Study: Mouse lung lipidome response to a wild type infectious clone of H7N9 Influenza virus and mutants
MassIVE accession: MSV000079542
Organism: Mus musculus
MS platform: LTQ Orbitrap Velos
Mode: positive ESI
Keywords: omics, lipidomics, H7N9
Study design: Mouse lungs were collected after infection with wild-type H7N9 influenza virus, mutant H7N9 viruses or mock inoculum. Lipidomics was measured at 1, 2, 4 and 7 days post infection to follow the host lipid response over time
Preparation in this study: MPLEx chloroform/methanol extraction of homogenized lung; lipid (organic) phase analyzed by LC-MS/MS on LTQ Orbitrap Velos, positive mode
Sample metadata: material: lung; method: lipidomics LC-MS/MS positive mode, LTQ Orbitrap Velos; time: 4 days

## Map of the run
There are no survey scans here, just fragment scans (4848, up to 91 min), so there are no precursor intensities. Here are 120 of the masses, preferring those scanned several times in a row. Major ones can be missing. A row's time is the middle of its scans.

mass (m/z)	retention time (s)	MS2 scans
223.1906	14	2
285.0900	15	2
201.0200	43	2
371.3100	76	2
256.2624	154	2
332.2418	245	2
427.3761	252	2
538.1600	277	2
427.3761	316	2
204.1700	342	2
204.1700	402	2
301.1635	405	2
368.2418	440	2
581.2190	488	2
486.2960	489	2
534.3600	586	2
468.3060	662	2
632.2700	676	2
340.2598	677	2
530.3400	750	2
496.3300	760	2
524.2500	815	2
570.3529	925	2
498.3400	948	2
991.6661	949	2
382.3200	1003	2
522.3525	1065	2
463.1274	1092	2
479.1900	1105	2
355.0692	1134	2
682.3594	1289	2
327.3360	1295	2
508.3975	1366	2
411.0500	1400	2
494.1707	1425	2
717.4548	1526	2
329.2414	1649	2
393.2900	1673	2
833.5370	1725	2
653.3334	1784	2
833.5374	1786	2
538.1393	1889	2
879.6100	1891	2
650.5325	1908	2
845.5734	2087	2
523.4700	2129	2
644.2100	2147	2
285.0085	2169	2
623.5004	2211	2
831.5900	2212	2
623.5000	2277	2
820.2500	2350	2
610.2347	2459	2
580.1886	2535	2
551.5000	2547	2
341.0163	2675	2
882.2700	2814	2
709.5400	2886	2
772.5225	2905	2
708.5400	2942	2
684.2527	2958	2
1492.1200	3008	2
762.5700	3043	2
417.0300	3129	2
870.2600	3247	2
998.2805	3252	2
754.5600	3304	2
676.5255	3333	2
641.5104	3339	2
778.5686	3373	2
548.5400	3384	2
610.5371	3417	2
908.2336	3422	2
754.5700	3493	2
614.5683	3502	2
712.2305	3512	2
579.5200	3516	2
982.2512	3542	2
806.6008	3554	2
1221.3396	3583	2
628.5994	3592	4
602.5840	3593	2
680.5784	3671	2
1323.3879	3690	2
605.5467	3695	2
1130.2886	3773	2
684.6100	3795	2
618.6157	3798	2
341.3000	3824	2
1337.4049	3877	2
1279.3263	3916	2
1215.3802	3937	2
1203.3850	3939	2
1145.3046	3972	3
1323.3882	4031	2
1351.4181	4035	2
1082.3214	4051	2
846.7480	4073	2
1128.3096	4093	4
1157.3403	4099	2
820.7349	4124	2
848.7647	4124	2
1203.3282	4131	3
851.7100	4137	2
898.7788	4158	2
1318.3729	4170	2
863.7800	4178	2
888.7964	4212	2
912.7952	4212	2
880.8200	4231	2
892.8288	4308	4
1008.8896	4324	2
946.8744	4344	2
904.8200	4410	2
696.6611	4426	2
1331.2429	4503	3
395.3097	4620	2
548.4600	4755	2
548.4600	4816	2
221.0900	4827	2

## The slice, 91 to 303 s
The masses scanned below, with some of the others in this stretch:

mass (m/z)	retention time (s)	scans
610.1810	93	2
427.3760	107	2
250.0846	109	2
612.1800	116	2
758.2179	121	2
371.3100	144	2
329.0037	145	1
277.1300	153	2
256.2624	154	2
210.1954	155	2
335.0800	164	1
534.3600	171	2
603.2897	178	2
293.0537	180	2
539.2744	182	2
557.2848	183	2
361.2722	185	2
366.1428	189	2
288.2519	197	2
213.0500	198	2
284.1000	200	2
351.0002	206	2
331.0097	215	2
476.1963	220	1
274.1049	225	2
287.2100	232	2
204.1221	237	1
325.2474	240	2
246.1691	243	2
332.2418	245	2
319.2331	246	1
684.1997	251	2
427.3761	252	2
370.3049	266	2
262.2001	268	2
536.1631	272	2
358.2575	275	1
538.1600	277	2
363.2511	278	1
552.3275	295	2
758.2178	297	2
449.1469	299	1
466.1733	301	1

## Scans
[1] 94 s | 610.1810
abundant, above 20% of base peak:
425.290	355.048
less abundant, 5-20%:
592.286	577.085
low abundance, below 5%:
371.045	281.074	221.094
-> Likely siloxane background ion. This scan alone may not settle the call. Estimated probability 0.93.

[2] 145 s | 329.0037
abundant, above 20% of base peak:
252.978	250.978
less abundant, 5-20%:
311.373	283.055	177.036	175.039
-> Candidate ion formulas, none certain: C15H9N2O3S2+, score 0.17. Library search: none.

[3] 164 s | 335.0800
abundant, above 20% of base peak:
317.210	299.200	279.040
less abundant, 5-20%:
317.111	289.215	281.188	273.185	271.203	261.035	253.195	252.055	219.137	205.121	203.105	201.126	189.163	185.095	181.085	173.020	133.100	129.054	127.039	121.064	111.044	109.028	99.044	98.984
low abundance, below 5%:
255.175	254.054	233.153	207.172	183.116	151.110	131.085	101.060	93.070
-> Fragments with one fitting formula: 133.100 C10H13+, 129.054 C6H9O3+, 127.039 C6H7O3+, 121.064 C8H9O+, 111.044 C6H7O2+, 109.028 C6H5O2+, 99.044 C5H7O2+. No confident formula. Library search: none.

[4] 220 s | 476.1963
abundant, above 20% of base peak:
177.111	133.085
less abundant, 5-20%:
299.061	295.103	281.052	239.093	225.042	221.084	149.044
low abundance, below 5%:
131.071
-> Likely siloxane background ion. Estimated probability 0.95.

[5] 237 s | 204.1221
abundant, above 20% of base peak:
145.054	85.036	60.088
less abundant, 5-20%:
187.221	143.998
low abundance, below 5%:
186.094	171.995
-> Ion formula probably C9H18NO4+. Much of the strong signal is not assigned to this ion.

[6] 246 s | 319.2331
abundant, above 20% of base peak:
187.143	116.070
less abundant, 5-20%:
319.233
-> Ion C14H31N4O4+, likely [M+H]+ of C14H30N4O4; structure open. Estimated probability 0.86.
Fragment ions:
- 116.070: C5H10NO2+
- 187.143: C9H19N2O2+
- 319.233: precursor
Possible structures for C14H30N4O4 [M+H]+ (probability):
- COC(=O)NCCCNCCCCNCCCNC(=O)OC (in silico): 0.20
- something else: 0.80

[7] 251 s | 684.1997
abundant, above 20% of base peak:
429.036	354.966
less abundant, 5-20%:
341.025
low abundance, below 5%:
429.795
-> Likely siloxane background ion. This scan alone may not settle the call. Estimated probability 0.93.

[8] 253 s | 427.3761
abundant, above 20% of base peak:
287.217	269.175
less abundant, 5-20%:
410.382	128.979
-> Composition C26H51O4+; not identified further. This scan alone may not settle the call. Much of the strong signal is not assigned to this ion.

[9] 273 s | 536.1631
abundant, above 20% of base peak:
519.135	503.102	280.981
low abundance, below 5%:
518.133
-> Likely siloxane background ion. This scan alone may not settle the call. Estimated probability 0.93.

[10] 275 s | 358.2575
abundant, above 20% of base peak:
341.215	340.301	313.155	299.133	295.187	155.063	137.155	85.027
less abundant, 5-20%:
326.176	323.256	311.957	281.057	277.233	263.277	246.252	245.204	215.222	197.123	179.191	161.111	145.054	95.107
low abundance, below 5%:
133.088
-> Ion formula probably C19H36NO5+. This scan alone may not settle the call. Much of the strong signal is not assigned to this ion.

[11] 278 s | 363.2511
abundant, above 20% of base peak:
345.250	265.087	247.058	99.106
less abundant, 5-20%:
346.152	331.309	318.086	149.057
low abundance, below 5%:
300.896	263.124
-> Ion formula probably C22H35O4+. Much of the strong signal is not assigned to this ion.

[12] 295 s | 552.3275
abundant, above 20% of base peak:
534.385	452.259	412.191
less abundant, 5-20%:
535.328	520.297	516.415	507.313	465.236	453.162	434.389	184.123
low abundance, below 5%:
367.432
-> Composition C26H51NO9P+; not identified further. This scan alone may not settle the call. Much of the strong signal is not assigned to this ion.

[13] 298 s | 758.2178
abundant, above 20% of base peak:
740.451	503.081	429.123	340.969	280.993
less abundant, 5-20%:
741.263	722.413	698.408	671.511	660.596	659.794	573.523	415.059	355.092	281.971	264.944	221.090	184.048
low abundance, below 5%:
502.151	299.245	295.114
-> Likely siloxane background ion. This scan alone may not settle the call. Estimated probability 0.93.

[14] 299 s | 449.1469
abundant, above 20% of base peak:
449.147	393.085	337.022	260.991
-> Ion formula probably C19H31O8P2+. This scan alone may not settle the call. Estimated probability 0.71.
Fragment ions:
- 260.991: C5H11O8P2+
- 337.022: C11H15O8P2+
- 393.085: C15H23O8P2+ loss of C4H8
- 449.147: precursor
Possible structures for C19H30O8P2 [M+H]+ (probability):
- CC(C)(C)c1ccc(OP2(=O)OCC3(COP(=O)(O)OC3)CO2)c(C(C)(C)C)c1: 0.32
- something else: 0.68

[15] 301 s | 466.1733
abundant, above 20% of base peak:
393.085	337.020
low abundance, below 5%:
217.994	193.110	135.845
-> Ion formula probably C19H34NO8P2+. This ion alone may not settle the call. Estimated probability 0.55.
Fragment ions:
- 393.085: C15H23O8P2+ loss of C4H11N

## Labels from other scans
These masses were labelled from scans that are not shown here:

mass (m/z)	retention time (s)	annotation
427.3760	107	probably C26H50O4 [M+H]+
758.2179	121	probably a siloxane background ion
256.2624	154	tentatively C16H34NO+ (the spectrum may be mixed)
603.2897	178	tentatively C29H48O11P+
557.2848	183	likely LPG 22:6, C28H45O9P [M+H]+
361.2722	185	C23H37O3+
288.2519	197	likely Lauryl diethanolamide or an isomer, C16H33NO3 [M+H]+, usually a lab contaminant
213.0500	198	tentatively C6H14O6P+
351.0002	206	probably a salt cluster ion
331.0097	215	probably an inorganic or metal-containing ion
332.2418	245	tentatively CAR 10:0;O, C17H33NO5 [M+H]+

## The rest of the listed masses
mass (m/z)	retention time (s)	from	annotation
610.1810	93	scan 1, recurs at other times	probably a siloxane background ion (perhaps background, or a peak's tail)
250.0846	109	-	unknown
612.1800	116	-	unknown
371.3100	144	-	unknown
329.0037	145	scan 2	unknown
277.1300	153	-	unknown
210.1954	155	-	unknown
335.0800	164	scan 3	unknown
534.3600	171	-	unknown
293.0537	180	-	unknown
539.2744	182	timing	probably [M+H-H2O]+ of the molecule that gives 557.2848 (likely LPG 22:6)
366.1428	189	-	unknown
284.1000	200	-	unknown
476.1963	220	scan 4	probably a siloxane background ion
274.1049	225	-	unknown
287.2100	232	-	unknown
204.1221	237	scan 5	tentatively C9H18NO4+ (the spectrum may be mixed)
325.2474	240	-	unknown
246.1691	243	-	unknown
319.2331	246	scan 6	probably C14H30N4O4 [M+H]+
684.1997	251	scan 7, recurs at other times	probably a siloxane background ion (perhaps background, or a peak's tail)
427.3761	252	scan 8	probably C26H51O4+ (the spectrum may be mixed)
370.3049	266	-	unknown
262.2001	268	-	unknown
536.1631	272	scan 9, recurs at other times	probably a siloxane background ion (perhaps background, or a peak's tail)
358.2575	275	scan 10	tentatively C19H36NO5+ (the spectrum may be mixed)
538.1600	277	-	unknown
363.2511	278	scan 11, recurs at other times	tentatively C22H35O4+ (the spectrum may be mixed) (perhaps background, or a peak's tail)
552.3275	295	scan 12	probably C26H51NO9P+ (the spectrum may be mixed)
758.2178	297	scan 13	probably a siloxane background ion
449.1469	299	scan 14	tentatively C19H31O8P2+
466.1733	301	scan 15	tentatively C19H34NO8P2+

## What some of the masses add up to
- At 183 s, 2 masses probably come from one molecule, likely LPG 22:6 (C28H45O9P): 557.2848 [M+H]+ and 539.2744 [M+H-H2O]+.